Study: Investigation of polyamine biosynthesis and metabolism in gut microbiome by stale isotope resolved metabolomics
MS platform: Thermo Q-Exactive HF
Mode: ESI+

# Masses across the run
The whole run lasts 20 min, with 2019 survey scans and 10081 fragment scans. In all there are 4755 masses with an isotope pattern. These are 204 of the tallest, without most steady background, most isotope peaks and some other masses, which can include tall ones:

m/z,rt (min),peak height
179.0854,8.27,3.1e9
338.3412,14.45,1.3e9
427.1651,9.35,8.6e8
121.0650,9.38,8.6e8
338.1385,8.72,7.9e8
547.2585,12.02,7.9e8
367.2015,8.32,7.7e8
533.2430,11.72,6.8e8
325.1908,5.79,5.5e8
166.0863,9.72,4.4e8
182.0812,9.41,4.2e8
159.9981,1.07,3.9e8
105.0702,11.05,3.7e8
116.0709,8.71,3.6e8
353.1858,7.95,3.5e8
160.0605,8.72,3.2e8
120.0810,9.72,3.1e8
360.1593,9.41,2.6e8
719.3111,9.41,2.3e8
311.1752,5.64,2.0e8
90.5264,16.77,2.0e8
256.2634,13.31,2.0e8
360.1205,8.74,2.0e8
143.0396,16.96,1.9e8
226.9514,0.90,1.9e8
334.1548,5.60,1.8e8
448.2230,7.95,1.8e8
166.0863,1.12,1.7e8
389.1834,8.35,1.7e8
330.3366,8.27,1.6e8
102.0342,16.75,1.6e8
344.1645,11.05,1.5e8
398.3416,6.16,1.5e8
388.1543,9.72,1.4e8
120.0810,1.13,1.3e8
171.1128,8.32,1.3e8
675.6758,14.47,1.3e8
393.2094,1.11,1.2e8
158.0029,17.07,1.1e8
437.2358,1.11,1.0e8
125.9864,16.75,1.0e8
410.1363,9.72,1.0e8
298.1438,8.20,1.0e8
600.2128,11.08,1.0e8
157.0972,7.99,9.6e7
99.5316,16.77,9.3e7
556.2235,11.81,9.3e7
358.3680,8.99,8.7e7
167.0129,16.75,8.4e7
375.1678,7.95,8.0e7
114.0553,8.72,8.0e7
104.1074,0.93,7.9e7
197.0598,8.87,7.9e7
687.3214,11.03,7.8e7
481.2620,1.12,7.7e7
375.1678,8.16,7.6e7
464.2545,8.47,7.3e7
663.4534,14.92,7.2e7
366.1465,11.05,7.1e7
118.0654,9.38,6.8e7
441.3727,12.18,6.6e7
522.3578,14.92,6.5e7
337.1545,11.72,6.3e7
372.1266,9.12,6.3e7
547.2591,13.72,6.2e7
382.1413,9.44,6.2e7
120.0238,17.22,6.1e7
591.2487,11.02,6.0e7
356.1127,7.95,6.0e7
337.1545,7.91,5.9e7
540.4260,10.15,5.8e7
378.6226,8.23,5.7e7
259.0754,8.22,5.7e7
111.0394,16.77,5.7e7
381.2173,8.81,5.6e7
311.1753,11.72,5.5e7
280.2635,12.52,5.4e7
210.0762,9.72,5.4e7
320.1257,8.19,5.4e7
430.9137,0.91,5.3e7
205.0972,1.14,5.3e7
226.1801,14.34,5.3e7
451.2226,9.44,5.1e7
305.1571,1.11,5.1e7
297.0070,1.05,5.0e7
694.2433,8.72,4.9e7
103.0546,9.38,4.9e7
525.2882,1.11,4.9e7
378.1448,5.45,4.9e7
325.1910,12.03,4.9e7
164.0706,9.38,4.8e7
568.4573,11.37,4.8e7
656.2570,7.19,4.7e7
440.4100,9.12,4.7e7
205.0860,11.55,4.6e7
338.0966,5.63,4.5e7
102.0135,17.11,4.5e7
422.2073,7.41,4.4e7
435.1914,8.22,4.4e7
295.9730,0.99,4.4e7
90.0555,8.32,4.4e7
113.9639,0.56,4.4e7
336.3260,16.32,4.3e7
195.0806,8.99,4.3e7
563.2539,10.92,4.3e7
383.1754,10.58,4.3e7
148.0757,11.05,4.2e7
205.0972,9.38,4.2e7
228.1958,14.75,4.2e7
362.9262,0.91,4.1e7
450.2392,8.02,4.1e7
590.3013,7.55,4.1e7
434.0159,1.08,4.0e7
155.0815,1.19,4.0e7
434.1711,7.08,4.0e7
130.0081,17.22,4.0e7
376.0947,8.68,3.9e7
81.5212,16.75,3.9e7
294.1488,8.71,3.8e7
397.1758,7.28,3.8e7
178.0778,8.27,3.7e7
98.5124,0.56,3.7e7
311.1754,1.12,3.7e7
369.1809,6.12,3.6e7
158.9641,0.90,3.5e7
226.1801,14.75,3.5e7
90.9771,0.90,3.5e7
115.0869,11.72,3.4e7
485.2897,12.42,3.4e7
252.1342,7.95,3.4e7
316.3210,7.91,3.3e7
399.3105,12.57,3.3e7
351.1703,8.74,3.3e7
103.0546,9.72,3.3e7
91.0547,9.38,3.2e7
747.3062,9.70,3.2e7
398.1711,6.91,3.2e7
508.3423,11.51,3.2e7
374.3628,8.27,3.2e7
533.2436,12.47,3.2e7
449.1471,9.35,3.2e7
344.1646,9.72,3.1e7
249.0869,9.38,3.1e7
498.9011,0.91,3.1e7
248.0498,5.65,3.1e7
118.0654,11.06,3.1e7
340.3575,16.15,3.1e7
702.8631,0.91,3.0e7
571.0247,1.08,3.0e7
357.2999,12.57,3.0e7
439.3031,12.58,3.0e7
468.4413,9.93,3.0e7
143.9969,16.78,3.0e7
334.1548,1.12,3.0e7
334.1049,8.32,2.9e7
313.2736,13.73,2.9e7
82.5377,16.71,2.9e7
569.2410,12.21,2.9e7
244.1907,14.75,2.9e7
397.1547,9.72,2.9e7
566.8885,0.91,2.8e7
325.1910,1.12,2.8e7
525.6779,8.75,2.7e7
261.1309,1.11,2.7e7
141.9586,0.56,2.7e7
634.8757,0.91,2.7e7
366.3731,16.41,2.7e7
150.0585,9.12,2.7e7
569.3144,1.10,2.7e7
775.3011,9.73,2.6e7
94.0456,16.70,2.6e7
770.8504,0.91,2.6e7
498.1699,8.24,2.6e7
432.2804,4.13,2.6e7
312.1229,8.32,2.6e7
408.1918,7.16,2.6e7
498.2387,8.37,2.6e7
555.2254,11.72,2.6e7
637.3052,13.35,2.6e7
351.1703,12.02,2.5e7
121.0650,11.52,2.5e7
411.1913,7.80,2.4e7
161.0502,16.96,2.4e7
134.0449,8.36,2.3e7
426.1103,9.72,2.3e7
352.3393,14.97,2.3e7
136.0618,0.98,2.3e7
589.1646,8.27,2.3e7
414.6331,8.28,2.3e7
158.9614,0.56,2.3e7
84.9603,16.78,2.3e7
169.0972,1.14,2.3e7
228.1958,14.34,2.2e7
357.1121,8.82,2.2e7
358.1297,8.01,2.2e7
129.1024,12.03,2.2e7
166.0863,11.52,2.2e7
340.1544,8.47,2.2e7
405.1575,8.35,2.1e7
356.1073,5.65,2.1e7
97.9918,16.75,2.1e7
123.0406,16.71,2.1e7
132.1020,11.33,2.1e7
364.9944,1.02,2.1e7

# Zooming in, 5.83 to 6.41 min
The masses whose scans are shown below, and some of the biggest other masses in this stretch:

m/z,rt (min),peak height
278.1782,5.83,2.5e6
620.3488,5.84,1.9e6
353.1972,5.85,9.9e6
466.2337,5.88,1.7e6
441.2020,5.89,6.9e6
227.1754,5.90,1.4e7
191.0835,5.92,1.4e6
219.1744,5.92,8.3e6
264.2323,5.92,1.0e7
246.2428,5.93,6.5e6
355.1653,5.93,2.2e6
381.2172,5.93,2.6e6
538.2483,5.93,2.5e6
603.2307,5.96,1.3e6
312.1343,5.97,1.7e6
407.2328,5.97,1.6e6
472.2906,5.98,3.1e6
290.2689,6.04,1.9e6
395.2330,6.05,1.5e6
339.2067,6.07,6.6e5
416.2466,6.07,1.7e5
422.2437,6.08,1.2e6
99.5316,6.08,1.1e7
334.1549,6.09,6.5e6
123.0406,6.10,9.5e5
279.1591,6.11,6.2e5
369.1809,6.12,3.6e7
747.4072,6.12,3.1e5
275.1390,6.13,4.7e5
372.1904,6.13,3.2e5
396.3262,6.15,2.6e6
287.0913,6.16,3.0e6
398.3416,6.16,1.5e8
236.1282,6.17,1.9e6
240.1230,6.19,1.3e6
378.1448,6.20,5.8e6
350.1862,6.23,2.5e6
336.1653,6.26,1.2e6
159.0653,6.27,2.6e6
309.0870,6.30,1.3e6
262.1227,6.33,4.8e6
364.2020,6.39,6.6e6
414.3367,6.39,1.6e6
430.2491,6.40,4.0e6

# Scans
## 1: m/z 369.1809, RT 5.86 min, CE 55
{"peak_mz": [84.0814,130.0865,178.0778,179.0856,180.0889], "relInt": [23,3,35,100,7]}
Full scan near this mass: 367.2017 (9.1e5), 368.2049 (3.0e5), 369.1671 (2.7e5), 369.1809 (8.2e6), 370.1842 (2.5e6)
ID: Ion C21H25N2O4+, likely [M+H]+ of C21H24N2O4; structure open.
Fragment ions:
84.0814 = C5H10N+
178.0778 = C14H10+•
179.0856 = C14H11+ loss of C7H14N2O4

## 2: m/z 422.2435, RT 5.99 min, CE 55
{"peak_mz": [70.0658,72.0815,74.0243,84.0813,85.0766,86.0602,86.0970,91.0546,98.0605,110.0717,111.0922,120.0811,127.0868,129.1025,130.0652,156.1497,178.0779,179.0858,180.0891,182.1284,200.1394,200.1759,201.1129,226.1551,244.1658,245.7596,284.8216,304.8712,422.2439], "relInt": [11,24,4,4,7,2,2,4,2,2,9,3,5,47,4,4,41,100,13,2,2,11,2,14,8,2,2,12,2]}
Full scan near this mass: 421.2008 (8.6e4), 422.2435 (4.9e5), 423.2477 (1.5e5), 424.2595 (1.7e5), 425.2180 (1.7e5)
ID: Ion formula probably C25H32N3O3+. This ion alone may not settle the call.
Fragment ions:
70.0658 = C4H8N+
72.0815 = C4H10N+
84.0813 = C5H10N+
85.0766 = C4H9N2+
91.0546 = C7H7+
111.0922 = C6H11N2+
127.0868 = C6H11N2O+
129.1025 = C6H13N2O+
130.0652 = C9H8N+
178.0779 = C14H10+•
179.0858 = C14H11+
200.1759 = C10H22N3O+
226.1551 = C11H20N3O2+ loss of C14H12O
244.1658 = C11H22N3O3+ loss of C14H10
422.2439 = C25H32N3O3+ (precursor)

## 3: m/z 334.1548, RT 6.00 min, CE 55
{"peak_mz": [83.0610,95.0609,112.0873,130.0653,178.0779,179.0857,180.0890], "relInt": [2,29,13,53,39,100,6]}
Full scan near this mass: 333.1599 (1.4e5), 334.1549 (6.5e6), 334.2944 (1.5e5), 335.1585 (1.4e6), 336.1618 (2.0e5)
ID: Ion formula probably C20H20N3O2+. Likely class: Fluorenes.
Structure candidates for C20H19N3O2 [M+H]+, most likely first:
O=C(NCCc1cnc[nH]1)OCC1c2ccccc2-c2ccccc21, p=0.45
something else, p=0.55
Fragment ions:
95.0609 = C5H7N2+
112.0873 = C5H10N3+
130.0653 = C9H8N+
178.0779 = C14H10+•
179.0857 = C14H11+ loss of C6H9N3O2

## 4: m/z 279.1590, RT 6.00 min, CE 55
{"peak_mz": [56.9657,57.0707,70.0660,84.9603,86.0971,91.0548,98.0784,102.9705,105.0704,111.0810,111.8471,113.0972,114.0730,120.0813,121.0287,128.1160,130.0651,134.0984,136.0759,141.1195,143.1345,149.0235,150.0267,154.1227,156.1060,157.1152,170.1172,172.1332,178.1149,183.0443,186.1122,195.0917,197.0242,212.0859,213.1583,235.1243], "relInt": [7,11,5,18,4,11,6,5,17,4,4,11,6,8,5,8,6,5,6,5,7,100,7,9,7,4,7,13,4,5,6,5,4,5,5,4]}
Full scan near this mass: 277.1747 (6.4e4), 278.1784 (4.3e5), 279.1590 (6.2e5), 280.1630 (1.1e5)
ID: Tentatively Dibutyl phthalate, CCCCOC(=O)c1ccccc1C(=O)OCCCC or a related isomer (C16H22O4, [M+H]+).
Structure candidates for C16H22O4 [M+H]+, most likely first:
Dibutyl phthalate, CCCCOC(=O)c1ccccc1C(=O)OCCCC, p=0.35
Diisobutyl phthalate, CC(C)COC(=O)c1ccccc1C(=O)OCC(C)C, p=0.12
Octyl hydrogen phthalate, CCCCCCCCOC(=O)c1ccccc1C(=O)O, p=0.09
Butyl isobutyl phthalate, CCCCOC(=O)c1ccccc1C(=O)OCC(C)C, p=0.06
2-Methyl butyl propyl phthalate, CCCOC(=O)c1ccccc1C(=O)OCC(C)CC, p=0.05
something else, p=0.33
Fragment ions:
57.0707 = C4H9+
91.0548 = C7H7+ loss of C9H16O4
105.0704 = C8H9+ loss of C8H14O4
111.0810 = C7H11O+ loss of C9H12O3
113.0972 = C7H13O+ loss of C9H10O3
121.0287 = C7H5O2+ loss of C9H18O2
149.0235 = C8H5O3+ loss of C8H18O

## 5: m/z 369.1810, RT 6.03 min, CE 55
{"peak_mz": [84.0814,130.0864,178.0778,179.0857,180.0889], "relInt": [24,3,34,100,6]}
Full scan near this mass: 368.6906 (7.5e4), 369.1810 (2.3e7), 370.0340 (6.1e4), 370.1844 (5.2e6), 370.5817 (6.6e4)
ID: Ion C21H25N2O4+, likely [M+H]+ of C21H24N2O4; structure open. Likely class: Fluorenes.
Fragment ions:
84.0814 = C5H10N+
178.0778 = C14H10+•
179.0857 = C14H11+ loss of C7H14N2O4

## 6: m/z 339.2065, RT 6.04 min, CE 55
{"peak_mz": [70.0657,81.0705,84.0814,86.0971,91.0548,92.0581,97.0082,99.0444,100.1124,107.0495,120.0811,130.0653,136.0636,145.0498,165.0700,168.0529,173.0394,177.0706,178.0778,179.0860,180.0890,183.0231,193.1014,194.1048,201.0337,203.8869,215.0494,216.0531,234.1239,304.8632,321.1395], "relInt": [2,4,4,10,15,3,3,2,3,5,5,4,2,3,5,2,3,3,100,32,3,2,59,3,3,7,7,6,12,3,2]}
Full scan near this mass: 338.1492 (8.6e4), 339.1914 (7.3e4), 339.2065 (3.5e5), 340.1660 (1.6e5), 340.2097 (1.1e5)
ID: Composition C21H27N2O2+; not identified further.
Fragment ions:
86.0971 = C5H12N+
91.0548 = C7H7+
107.0495 = C7H7O+
120.0811 = C8H10N+
165.0700 = C13H9+ loss of C8H18N2O2
178.0778 = C14H10+•
179.0860 = C14H11+ loss of C7H16N2O2
193.1014 = C15H13+ loss of C6H14N2O2

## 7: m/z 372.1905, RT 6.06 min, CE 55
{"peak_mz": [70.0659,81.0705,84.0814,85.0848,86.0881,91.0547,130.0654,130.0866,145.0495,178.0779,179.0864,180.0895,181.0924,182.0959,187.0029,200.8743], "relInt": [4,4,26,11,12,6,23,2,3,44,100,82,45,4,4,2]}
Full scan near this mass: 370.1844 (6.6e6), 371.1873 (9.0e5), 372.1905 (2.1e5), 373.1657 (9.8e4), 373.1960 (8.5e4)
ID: Ion formula probably C20H26N3O4+. This ion alone may not settle the call.
Fragment ions:
70.0659 = C4H8N+
84.0814 = C5H10N+
91.0547 = C7H7+
130.0654 = C9H8N+
178.0779 = C14H10+•
179.0864 = C14H11+ loss of C6H15N3O4
180.0895 = C9H12N2O2+•

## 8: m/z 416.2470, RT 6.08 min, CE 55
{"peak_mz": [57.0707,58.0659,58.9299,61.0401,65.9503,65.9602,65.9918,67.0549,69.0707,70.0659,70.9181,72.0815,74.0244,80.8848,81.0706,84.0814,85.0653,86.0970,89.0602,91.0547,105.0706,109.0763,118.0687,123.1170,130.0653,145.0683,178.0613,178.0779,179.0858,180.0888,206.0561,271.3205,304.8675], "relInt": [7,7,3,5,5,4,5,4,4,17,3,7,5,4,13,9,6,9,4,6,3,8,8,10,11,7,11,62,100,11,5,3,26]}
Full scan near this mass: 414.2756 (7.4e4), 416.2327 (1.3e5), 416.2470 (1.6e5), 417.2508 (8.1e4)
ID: Low-mass fragments fit 130.0653 C9H8N+, 123.1170 C9H15+, 109.0763 C6H9N2+, 91.0547 C7H7+, 86.0970 C5H12N+, 85.0653 C5H9O+, 84.0814 C5H10N+, 81.0706 C6H9+, 74.0244 C2H4NO2+, 72.0815 C4H10N+. Ranked ion formulas (unconfirmed): C21H38NO5S+ 0.32.

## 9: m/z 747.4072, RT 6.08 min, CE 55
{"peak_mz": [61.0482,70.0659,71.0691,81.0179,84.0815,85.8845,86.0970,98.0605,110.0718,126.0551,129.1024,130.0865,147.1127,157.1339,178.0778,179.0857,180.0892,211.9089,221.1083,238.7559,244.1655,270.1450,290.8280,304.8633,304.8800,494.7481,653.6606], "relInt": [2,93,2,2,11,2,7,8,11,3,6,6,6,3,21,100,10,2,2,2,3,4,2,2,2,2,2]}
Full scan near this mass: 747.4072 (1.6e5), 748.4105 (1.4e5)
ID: Low-mass fragments fit 130.0865 C6H12NO2+, 129.1024 C6H13N2O+, 110.0718 C5H8N3+, 98.0605 C5H8NO+, 86.0970 C5H12N+, 84.0815 C5H10N+, 70.0659 C4H8N+.

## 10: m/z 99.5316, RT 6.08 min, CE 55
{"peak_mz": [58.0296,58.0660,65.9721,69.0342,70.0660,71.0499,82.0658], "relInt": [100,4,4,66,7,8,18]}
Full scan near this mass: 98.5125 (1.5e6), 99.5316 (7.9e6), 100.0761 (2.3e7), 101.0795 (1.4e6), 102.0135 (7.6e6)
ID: Not annotated. The spectrum may be mixed.

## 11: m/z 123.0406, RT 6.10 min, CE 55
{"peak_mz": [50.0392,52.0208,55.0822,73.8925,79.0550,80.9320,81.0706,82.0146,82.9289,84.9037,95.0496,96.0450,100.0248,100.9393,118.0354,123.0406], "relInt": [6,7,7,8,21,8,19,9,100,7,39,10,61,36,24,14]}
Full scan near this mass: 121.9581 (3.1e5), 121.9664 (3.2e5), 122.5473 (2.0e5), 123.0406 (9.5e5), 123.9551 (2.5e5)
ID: No annotation.

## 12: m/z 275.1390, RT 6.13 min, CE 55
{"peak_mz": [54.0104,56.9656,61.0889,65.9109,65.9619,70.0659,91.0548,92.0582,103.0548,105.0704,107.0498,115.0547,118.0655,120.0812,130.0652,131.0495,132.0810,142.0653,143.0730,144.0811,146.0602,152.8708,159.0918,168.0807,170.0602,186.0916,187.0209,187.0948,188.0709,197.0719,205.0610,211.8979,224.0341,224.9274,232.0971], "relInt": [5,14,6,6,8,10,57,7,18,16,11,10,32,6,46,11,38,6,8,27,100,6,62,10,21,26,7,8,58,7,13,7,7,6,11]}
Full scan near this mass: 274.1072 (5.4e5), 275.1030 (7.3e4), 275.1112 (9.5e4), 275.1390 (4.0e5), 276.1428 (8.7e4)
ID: Ion C15H19N2O3+, likely [M+H]+ of C15H18N2O3; structure open.
Structure candidates for C15H18N2O3 [M+H]+, most likely first:
C4:0 N-Acyl Tryptophan, CCCC(=O)NC(Cc1c[nH]c2ccccc12)C(=O)O (in silico), p=0.07
3-(1H-indol-3-yl)-2-(2-methylpropanamido)propanoic acid, CC(C)C(=O)NC(Cc1c[nH]c2ccccc12)C(=O)O, p=0.05
something else, p=0.88
Fragment ions:
70.0659 = C4H8N+
91.0548 = C7H7+ loss of C8H12N2O3
103.0548 = C8H7+ loss of C7H12N2O3
105.0704 = C8H9+ loss of C7H10N2O3
107.0498 = C7H7O+ loss of C8H12N2O2
115.0547 = C9H7+ loss of C6H12N2O3
118.0655 = C8H8N+ loss of C7H11NO3
120.0812 = C8H10N+ loss of C7H9NO3
130.0652 = C9H8N+ loss of C6H11NO3
131.0495 = C9H7O+ loss of C6H12N2O2
132.0810 = C9H10N+ loss of C6H9NO3
142.0653 = C10H8N+ loss of C5H11NO3
144.0811 = C10H10N+ loss of C5H9NO3
146.0602 = C9H8NO+ loss of C6H11NO2
159.0918 = C10H11N2+ loss of C5H8O3
168.0807 = C12H10N+ loss of C3H9NO3
170.0602 = C11H8NO+ loss of C4H11NO2
186.0916 = C12H12NO+ loss of C3H7NO2
188.0709 = C11H10NO2+ loss of C4H9NO
197.0719 = C12H9N2O+
205.0610 = C10H9N2O3+ loss of C5H10
232.0971 = C13H14NO3+ loss of C2H5N

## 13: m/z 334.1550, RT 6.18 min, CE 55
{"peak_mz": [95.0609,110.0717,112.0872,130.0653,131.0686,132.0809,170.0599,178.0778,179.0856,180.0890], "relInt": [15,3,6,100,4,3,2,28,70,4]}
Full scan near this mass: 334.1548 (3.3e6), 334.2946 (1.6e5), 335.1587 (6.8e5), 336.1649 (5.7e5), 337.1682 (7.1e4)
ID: Ion formula probably C20H20N3O2+.
Structure candidates for C20H19N3O2 [M+H]+, most likely first:
O=C(NCCc1cnc[nH]1)OCC1c2ccccc2-c2ccccc21, p=0.45
something else, p=0.55
Fragment ions:
95.0609 = C5H7N2+
112.0872 = C5H10N3+
130.0653 = C9H8N+
178.0778 = C14H10+•
179.0856 = C14H11+ loss of C6H9N3O2

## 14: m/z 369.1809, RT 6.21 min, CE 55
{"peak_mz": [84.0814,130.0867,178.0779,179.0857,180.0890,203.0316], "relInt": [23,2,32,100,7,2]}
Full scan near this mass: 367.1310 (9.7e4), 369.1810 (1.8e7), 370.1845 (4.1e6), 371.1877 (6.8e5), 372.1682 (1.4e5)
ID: Ion C21H25N2O4+, likely [M+H]+ of C21H24N2O4; structure open.
Fragment ions:
84.0814 = C5H10N+
178.0779 = C14H10+•
179.0857 = C14H11+ loss of C7H14N2O4

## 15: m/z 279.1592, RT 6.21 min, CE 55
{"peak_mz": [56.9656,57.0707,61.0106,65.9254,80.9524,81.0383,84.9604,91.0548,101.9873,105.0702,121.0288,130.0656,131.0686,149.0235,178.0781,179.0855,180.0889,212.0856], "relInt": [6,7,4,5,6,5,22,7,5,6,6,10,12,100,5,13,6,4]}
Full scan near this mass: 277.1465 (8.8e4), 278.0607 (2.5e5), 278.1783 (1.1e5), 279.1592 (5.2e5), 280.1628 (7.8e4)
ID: Composition C16H23O4+; not identified further.
Fragment ions:
57.0707 = C4H9+
91.0548 = C7H7+ loss of C9H16O4
105.0702 = C8H9+ loss of C8H14O4
121.0288 = C7H5O2+ loss of C9H18O2
149.0235 = C8H5O3+ loss of C8H18O
179.0855 = C14H11+

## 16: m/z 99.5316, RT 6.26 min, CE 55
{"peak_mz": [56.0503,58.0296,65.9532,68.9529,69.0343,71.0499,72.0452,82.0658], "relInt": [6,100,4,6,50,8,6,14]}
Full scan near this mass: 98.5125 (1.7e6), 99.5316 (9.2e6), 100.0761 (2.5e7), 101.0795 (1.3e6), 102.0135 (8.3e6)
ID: Unassigned. The spectrum may be mixed.

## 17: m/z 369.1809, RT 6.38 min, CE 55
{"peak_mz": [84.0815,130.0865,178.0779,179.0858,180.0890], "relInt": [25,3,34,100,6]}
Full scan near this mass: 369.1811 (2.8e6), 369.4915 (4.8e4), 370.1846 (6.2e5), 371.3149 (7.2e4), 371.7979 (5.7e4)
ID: Ion C21H25N2O4+, likely [M+H]+ of C21H24N2O4; structure open. Likely class: Fluorenes.
Fragment ions:
84.0815 = C5H10N+
178.0779 = C14H10+•
179.0858 = C14H11+ loss of C7H14N2O4

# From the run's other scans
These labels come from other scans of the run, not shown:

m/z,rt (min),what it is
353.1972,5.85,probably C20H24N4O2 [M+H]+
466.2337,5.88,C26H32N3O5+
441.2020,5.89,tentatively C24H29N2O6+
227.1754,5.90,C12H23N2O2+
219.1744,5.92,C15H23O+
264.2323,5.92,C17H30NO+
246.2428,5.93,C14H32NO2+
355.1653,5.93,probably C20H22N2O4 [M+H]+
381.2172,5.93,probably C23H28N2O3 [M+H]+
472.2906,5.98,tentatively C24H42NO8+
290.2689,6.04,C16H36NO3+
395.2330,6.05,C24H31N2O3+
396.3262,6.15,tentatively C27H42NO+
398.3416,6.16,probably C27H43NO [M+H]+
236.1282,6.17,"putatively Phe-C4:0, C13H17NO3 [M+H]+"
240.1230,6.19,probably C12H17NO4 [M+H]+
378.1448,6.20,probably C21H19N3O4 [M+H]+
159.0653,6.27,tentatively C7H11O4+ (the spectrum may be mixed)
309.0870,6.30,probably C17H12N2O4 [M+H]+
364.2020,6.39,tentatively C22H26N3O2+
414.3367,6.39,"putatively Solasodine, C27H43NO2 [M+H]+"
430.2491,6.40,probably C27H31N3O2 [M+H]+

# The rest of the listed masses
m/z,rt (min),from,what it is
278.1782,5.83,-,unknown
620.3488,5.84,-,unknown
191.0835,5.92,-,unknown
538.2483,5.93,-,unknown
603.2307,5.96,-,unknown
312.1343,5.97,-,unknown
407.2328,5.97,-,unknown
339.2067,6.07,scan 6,C21H27N2O2+
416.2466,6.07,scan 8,unknown
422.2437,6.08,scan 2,tentatively C25H32N3O3+
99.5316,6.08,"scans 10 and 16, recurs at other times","unknown (perhaps background, or a peak's tail)"
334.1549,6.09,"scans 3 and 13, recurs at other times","tentatively C20H20N3O2+ (perhaps background, or a peak's tail)"
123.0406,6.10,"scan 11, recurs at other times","unknown (perhaps background, or a peak's tail)"
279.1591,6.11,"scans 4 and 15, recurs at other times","tentatively Dibutyl phthalate or an isomer, C16H22O4 [M+H]+, usually a lab contaminant (perhaps background, or a peak's tail)"
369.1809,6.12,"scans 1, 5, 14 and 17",probably C21H24N2O4 [M+H]+
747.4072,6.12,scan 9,unknown
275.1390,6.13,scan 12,probably C15H18N2O3 [M+H]+
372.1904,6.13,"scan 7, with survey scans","probably an isotope peak of 369.1809, and not the ion that its scan alone suggests"
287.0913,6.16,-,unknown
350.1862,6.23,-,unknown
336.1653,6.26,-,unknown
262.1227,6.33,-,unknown